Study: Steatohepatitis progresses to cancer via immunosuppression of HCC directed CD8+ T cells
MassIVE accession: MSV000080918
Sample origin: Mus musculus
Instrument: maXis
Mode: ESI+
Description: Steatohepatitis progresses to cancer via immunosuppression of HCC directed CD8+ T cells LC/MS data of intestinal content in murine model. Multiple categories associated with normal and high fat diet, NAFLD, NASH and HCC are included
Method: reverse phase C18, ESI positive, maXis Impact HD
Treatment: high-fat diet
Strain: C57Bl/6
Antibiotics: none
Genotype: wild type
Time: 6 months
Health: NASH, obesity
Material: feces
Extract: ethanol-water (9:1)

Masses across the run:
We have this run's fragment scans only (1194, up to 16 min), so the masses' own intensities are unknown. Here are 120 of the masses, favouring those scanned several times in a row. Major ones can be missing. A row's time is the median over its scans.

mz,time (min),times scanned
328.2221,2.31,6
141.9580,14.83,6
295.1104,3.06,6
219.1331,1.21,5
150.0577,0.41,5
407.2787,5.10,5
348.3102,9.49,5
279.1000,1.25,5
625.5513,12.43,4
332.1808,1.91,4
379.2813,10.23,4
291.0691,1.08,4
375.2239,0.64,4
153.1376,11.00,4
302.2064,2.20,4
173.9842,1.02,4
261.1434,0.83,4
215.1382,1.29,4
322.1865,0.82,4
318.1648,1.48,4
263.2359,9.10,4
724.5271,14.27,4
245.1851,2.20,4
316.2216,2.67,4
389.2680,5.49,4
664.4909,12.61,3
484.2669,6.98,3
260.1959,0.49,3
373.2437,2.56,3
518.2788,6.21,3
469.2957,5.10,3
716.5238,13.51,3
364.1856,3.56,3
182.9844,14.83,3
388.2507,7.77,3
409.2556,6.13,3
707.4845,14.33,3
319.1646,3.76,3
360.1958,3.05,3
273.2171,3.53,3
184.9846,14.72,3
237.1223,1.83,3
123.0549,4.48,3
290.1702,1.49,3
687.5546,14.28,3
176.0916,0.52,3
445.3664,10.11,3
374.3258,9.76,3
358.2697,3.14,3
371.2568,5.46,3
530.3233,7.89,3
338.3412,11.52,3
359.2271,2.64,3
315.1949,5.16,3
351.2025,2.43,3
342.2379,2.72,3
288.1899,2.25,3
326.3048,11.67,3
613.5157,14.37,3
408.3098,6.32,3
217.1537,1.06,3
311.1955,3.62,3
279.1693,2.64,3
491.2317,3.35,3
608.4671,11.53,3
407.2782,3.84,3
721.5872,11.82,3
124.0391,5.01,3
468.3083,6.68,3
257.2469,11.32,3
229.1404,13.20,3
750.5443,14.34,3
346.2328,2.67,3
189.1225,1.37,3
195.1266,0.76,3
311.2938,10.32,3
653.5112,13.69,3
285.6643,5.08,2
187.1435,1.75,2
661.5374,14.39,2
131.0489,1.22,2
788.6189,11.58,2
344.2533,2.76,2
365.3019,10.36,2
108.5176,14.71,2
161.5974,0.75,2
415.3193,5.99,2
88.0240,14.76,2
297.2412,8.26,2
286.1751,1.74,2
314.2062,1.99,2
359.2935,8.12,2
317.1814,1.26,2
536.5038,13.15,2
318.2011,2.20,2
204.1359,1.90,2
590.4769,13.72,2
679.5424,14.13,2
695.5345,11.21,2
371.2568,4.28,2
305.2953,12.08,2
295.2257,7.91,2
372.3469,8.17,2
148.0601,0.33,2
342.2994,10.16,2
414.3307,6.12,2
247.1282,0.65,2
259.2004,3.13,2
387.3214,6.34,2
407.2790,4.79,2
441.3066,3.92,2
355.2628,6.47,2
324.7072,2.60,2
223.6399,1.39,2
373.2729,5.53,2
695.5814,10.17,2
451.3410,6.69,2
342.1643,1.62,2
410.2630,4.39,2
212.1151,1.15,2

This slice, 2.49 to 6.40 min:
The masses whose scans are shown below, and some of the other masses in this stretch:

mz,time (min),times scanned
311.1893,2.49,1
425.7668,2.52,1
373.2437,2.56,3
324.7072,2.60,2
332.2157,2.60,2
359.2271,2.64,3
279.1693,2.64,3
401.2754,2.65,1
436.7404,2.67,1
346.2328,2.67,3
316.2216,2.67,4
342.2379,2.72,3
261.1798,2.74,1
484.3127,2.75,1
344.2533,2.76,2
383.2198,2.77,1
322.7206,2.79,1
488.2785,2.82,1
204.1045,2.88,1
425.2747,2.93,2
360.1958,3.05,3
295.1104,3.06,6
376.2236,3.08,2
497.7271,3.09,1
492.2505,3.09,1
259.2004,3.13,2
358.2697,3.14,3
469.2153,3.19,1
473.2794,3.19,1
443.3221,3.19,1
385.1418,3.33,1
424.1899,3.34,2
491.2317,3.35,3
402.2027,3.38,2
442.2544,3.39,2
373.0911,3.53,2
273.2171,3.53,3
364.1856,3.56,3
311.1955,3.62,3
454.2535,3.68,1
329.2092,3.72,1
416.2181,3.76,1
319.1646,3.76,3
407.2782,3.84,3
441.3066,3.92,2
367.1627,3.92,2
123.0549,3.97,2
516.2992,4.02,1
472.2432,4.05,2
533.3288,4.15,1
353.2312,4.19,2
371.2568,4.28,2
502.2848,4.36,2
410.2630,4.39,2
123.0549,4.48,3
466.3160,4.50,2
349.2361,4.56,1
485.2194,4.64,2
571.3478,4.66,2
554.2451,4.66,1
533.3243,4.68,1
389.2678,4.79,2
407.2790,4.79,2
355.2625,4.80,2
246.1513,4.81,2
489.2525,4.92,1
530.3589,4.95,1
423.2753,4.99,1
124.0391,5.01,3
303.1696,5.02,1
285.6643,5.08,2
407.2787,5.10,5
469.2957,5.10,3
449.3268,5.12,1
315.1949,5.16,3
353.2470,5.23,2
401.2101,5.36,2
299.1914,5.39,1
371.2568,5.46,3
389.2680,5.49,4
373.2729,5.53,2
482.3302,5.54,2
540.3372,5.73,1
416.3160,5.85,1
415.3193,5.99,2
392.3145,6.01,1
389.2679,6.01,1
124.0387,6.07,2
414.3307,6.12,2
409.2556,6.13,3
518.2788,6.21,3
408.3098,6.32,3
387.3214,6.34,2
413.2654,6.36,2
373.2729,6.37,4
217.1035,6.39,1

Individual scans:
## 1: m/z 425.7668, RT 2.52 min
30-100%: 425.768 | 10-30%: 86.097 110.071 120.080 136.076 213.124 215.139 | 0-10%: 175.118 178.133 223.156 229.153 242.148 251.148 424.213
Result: Small ions: 136.076 C8H10NO+, 120.080 C8H10N+. No confident formula. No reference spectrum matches.

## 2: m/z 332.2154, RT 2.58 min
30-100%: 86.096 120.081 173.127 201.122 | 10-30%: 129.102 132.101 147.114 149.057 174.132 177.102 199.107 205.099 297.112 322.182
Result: C15H30N3O5+; most likely C15H29N3O5 as [M+H]+. No structure assigned. Likely class: Carboxylic acids and derivatives.
Candidates for C15H29N3O5 [M+H]+, with the chance of each:
  Ser-Leu-Leu, CC(C)CC(NC(=O)C(CC(C)C)NC(=O)C(N)CO)C(=O)O: 0.23
  Ser-Leu-Ile, CCC(C)C(NC(=O)C(CC(C)C)NC(=O)C(N)CO)C(=O)O: 0.09
  Ser-Ile-Leu, CCC(C)C(NC(=O)C(N)CO)C(=O)NC(CC(C)C)C(=O)O: 0.07
  Ser-Ile-Ile, CCC(C)C(NC(=O)C(NC(=O)C(N)CO)C(C)CC)C(=O)O: 0.05
  not listed: 0.56
Fragment ions:
  86.096 = C5H12N+
  120.081 = C8H10N+
  129.102 = C6H13N2O+
  132.101 = C6H14NO2+
  173.127 = C8H17N2O2+
  177.102 = C10H13N2O+
  199.107 = C9H15N2O3+
  201.122 = C9H17N2O3+

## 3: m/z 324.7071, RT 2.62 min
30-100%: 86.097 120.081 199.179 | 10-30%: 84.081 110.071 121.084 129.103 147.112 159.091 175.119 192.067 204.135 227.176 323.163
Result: Small ions: 120.081 C8H10N+, 86.097 C5H12N+, 84.081 C5H10N+. No confident formula. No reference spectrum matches.

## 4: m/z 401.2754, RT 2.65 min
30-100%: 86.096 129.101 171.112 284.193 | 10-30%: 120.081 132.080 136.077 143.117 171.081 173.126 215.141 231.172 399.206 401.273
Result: Small ions: 132.080 C9H10N+, 86.096 C5H12N+. No confident formula. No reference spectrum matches.

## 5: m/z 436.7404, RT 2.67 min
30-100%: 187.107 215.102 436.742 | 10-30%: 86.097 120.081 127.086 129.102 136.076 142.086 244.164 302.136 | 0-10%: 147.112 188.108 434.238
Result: Small ions: 147.112 C6H15N2O2+, 142.086 C7H12NO2+, 136.076 C8H10NO+, 127.086 C6H11N2O+, 120.081 C8H10N+. No confident formula. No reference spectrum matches.

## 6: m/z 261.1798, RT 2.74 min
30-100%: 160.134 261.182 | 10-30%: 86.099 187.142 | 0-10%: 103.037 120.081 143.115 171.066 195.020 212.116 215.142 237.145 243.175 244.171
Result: C12H25N2O4+; most likely C12H24N2O4 as [M+H]+. No structure assigned.
Fragment ions:
  120.081 = C8H10N+
  160.134 = C8H18NO2+
  261.182 = C12H25N2O4+ (precursor)

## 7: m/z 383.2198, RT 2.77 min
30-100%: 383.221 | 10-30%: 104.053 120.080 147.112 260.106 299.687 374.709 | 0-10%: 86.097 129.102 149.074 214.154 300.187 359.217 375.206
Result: Small ions: 147.112 C6H15N2O2+, 120.080 C8H10N+, 86.097 C5H12N+. No confident formula. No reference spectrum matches.

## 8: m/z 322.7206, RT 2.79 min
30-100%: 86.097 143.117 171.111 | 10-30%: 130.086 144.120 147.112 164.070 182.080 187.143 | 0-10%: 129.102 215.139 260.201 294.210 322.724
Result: Small ions: 86.097 C5H12N+. No confident formula. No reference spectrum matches.

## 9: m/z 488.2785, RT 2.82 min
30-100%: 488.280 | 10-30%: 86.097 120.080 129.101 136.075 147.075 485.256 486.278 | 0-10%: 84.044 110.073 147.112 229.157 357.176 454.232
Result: Small ions: 147.112 C6H15N2O2+, 120.080 C8H10N+, 84.044 C4H6NO+. No confident formula. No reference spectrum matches.

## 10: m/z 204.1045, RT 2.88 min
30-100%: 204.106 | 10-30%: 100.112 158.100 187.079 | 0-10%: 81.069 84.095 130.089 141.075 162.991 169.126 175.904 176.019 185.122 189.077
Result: Best ion formula, uncertain: C9H18NO2S+. This spectrum alone may not be enough to confirm it.
Candidates for C9H17NO2S [M+H]+, with the chance of each:
  2-pentyl-1,3-thiazolidine-4-carboxylic acid, CCCCCC1NC(C(=O)O)CS1: 0.16
  2-pentan-2-yl-1,3-thiazolidine-4-carboxylic acid, CCCC(C)C1NC(C(=O)O)CS1: 0.06
  CC(C)CCC1NC(C(=O)O)CS1 (in silico): 0.04
  not listed: 0.74
Fragment ions:
  100.112 = C6H14N+
  158.100 = C8H16NS+ (loss of CH2O2)
  187.079 = C9H15O2S+ (loss of NH3)
  204.106 = C9H18NO2S+ (precursor)

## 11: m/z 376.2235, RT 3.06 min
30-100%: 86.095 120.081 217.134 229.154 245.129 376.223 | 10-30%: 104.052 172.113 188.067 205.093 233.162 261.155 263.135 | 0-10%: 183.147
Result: C20H30N3O4+; most likely C20H29N3O4 as [M+H]+. No structure assigned. This scan alone may not settle the call.
Candidates for C20H29N3O4 [M+H]+, with the chance of each:
  Ile-Phe-Pro, CCC(C)C(N)C(=O)NC(Cc1ccccc1)C(=O)N1CCCC1C(=O)O: 0.10
  Leu-Phe-Pro, CC(C)CC(N)C(=O)NC(Cc1ccccc1)C(=O)N1CCCC1C(=O)O: 0.10
  Phe-Leu-Pro, CC(C)CC(NC(=O)C(N)Cc1ccccc1)C(=O)N1CCCC1C(=O)O: 0.07
  Phe-Ile-Pro, CCC(C)C(NC(=O)C(N)Cc1ccccc1)C(=O)N1CCCC1C(=O)O: 0.06
  Phe-Pro-Ile, CCC(C)C(NC(=O)C1CCCN1C(=O)C(N)Cc1ccccc1)C(=O)O: 0.05
  not listed: 0.62
Fragment ions:
  86.095 = C5H12N+
  120.081 = C8H10N+
  188.067 = C6H10N3O4+
  217.134 = C13H17N2O+
  229.154 = C11H21N2O3+
  245.129 = C14H17N2O2+
  376.223 = C20H30N3O4+ (precursor)

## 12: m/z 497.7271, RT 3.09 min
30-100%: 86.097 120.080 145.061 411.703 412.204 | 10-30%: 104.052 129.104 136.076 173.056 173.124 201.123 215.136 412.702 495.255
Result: Small ions: 145.061 C5H9N2O3+, 136.076 C8H10NO+, 120.080 C8H10N+. No confident formula. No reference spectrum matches.

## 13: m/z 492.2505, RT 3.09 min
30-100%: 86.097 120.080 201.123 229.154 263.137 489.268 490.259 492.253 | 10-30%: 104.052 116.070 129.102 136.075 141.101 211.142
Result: Small ions: 129.102 C6H13N2O+, 120.080 C8H10N+, 116.070 C5H10NO2+. No confident formula. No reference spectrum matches.

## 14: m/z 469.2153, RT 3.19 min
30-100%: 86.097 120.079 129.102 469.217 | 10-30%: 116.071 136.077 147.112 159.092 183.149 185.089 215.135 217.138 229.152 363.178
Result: Small ions: 147.112 C6H15N2O2+, 116.071 C5H10NO2+, 86.097 C5H12N+. No confident formula. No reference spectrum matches.

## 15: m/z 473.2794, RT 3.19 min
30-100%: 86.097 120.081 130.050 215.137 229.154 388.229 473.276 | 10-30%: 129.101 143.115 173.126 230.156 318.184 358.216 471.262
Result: Small ions: 130.050 C5H8NO3+, 120.081 C8H10N+, 86.097 C5H12N+. No confident formula. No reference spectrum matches.

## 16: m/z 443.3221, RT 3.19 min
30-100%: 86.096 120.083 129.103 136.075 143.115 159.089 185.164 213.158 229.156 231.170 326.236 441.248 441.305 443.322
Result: C22H43N4O5+; most likely C22H42N4O5 as [M+H]+. No structure assigned. This scan alone may not settle the call.
Fragment ions:
  86.096 = C5H12N+
  136.075 = C8H10NO+
  185.164 = C10H21N2O+
  229.156 = C14H19N3+•
  231.170 = C11H23N2O3+
  443.322 = C22H43N4O5+ (precursor)

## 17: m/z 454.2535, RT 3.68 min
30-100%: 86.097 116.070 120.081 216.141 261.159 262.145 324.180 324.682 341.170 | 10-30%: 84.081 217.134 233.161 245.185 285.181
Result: Best ion formula, uncertain: C22H36N3O7+.
Fragment ions:
  84.081 = C5H10N+
  116.070 = C5H10NO2+
  120.081 = C8H10N+
  217.134 = C13H17N2O+
  245.185 = C12H25N2O3+
  261.159 = C15H21N2O2+
  285.181 = C14H25N2O4+
  324.180 = C17H26NO5+
  341.170 = C16H25N2O6+

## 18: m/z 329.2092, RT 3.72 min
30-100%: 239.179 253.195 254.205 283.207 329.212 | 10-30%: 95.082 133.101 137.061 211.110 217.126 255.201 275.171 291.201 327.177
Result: Ion formula C21H29O3+; adduct and structure open. This scan alone may not settle the call. Much of the strong signal is not assigned to this ion.

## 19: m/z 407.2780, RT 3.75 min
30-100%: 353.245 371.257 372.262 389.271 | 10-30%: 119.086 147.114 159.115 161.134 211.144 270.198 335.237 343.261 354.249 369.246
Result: Ion formula C24H39O5+; adduct and structure open.

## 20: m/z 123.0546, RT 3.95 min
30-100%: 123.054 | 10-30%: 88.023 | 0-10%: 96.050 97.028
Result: Best ion formula, uncertain: C6H7N2O+.

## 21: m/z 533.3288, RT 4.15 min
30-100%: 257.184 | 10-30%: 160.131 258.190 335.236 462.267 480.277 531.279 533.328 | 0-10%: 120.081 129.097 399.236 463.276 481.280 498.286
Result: Small ions: 120.081 C8H10N+. No confident formula. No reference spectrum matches.

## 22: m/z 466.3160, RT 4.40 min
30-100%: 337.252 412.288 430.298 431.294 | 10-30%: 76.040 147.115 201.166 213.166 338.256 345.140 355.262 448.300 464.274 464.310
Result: Ion formula C26H44NO6+; adduct and structure open. This scan alone may not settle the call.

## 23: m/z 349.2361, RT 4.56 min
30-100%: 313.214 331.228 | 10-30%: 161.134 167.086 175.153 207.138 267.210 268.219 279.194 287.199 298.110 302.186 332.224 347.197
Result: C21H33O4+; most likely C21H32O4 as [M+H]+. No structure assigned.

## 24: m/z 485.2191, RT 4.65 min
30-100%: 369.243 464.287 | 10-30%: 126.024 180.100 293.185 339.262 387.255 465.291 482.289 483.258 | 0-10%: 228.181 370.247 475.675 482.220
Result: Ion formula C24H37O8S+; adduct and structure open. This scan alone may not settle the call.

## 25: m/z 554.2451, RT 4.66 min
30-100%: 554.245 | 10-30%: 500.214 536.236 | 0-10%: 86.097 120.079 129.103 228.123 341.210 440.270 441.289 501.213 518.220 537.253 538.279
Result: Mass differences fit H2O to 536.236, 3 H2O to 500.214. Small ions: 129.103 C6H13N2O+. No confident formula. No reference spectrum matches.

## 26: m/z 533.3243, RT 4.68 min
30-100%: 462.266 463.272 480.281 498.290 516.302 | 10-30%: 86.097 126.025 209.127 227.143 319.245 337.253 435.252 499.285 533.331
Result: Tentatively Taurocholic acid, CC(CCC(=O)NCCS(=O)(=O)O)C1CCC2C3C(O)CC4CC(O)CCC4(C)C3CC(O)C12C or a related isomer (C26H45NO7S, [M+NH4]+).
Fragment ions:
  86.097 = C5H12N+
  227.143 = C16H19O+
  435.252 = C20H39N2O6S+ (loss of C6H10O)
  462.266 = C26H40NO4S+
  463.272 = C23H43O7S+ (loss of C3H6N2)
  498.290 = C26H44NO6S+ (loss of H2O + NH3)
  499.285 = C25H43N2O6S+

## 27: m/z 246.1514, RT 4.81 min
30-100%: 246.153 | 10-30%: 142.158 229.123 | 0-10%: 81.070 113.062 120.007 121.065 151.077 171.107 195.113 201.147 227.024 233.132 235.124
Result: Ion formula C12H24NO2S+; adduct and structure open. This scan alone may not settle the call.

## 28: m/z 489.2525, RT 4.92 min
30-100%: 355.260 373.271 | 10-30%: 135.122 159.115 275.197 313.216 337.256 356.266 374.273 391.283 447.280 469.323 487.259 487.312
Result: Best ion formula, uncertain: C24H41O8S+. Much of the strong signal is not assigned to this ion.

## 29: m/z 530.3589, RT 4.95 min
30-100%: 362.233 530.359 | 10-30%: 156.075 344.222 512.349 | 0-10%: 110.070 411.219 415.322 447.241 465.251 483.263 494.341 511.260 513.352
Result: Ion formula C30H48N3O5+; adduct and structure open. This scan alone may not settle the call.

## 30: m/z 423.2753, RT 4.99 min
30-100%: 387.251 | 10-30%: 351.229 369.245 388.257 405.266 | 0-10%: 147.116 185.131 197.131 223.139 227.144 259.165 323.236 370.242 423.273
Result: C24H39O6+; most likely C24H38O6 as [M+H]+. No structure assigned. This scan alone may not settle the call.
Fragment ions:
  147.116 = C11H15+
  197.131 = C15H17+
  323.236 = C23H31O+
  351.229 = C24H31O2+
  387.251 = C24H35O4+ (loss of 2 H2O)
  423.273 = C24H39O6+ (precursor)

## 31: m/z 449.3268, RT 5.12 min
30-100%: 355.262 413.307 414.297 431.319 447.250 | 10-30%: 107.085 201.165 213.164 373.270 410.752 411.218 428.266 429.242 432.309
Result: Ion formula C27H45O5+; adduct and structure open. This scan alone may not settle the call. Much of the strong signal is not assigned to this ion.

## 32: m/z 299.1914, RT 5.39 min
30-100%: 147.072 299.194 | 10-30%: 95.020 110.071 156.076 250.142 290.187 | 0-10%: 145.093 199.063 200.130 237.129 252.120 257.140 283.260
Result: Small ions: 110.071 C5H8N3+. No confident formula. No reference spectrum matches.

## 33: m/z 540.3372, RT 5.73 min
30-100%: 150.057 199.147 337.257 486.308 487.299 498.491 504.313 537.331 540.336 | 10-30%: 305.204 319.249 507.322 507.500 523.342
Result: Best ion formula, uncertain: C29H50NO6S+. This scan alone may not settle the call.

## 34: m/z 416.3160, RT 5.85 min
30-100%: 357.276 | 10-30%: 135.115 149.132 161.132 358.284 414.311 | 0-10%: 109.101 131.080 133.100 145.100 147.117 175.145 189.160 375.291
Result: Ion formula C26H42NO3+; adduct and structure open. This scan alone may not settle the call.
Fragment ions:
  109.101 = C8H13+
  145.100 = C11H13+
  147.117 = C11H15+
  149.132 = C11H17+
  161.132 = C12H17+
  357.276 = C24H37O2+ (loss of C2H5NO)
  358.284 = C24H38O2+•
  375.291 = C24H39O3+ (loss of C2H3N)

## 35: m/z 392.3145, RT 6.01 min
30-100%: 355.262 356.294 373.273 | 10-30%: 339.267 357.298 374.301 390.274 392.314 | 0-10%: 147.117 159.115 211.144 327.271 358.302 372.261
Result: C24H42NO3+; most likely C24H41NO3 as [M+H]+. No structure assigned.

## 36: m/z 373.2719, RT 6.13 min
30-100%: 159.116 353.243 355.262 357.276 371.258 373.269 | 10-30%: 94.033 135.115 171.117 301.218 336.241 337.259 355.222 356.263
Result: Best ion formula, uncertain: C24H37O3+.

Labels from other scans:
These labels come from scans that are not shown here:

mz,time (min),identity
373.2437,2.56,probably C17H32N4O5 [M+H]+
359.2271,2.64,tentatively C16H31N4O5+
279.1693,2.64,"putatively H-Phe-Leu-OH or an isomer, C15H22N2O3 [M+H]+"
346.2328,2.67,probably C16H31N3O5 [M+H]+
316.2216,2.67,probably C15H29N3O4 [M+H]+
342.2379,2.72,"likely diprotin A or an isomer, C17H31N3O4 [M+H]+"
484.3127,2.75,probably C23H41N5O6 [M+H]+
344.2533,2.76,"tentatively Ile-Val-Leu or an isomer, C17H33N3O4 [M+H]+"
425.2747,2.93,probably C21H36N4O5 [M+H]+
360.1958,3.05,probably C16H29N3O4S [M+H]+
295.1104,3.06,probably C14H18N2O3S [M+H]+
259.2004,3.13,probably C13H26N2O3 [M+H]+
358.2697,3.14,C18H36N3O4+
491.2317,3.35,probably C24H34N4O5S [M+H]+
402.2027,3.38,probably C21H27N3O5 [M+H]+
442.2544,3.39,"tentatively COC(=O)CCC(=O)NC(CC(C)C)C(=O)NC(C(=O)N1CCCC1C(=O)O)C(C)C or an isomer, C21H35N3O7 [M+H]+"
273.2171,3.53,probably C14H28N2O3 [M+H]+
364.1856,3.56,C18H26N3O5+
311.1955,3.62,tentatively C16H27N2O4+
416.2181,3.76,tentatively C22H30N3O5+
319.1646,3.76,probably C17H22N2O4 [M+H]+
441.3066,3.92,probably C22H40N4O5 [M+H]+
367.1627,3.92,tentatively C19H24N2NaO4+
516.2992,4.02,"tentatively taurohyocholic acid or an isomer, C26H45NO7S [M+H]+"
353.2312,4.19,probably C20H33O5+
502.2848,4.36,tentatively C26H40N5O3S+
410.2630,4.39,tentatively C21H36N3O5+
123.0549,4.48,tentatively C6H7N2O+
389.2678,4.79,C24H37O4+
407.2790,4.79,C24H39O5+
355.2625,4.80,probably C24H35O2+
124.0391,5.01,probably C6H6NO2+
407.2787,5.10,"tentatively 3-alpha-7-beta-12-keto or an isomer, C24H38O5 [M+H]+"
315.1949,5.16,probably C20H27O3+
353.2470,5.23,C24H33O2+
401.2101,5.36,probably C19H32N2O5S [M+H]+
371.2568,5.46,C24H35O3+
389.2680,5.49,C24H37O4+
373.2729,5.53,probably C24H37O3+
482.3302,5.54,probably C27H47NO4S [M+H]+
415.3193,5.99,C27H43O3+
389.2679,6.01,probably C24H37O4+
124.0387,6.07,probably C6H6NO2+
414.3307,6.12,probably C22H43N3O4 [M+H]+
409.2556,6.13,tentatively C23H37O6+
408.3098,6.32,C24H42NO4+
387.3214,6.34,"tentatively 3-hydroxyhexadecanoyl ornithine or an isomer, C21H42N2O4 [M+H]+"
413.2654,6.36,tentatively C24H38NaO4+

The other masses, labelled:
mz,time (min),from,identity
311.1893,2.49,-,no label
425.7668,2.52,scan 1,no label
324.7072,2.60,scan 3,no label
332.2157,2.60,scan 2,probably C15H29N3O5 [M+H]+
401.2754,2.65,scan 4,no label
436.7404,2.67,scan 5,no label
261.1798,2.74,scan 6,probably C12H24N2O4 [M+H]+
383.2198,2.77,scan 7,no label
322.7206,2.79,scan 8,no label
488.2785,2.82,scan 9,no label
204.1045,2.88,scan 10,tentatively C9H18NO2S+
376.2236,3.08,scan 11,probably C20H29N3O4 [M+H]+
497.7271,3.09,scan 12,no label
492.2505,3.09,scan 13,no label
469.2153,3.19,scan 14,no label
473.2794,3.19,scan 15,no label
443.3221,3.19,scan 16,probably C22H42N4O5 [M+H]+
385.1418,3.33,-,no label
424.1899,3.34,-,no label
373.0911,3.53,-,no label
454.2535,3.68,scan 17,tentatively C22H36N3O7+
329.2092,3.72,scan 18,probably C21H29O3+ (the spectrum may be mixed)
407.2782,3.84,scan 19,probably C24H39O5+
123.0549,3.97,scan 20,tentatively C6H7N2O+
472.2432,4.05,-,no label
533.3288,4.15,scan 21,no label
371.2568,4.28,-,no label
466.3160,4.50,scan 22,probably C26H44NO6+
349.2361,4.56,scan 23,probably C21H32O4 [M+H]+
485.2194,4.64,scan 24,probably C24H37O8S+
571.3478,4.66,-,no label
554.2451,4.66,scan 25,no label
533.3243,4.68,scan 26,"tentatively Taurocholic acid or an isomer, C26H45NO7S [M+NH4]+"
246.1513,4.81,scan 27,probably C12H24NO2S+
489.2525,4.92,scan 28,tentatively C24H41O8S+ (the spectrum may be mixed)
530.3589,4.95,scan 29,probably C30H48N3O5+
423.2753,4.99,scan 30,probably C24H38O6 [M+H]+
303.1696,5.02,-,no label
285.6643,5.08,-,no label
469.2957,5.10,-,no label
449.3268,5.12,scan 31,probably C27H45O5+ (the spectrum may be mixed)
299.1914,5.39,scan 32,no label
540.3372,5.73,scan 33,tentatively C29H50NO6S+
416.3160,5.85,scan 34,probably C26H42NO3+
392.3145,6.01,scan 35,probably C24H41NO3 [M+H]+
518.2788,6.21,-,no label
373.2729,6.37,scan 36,tentatively C24H37O3+
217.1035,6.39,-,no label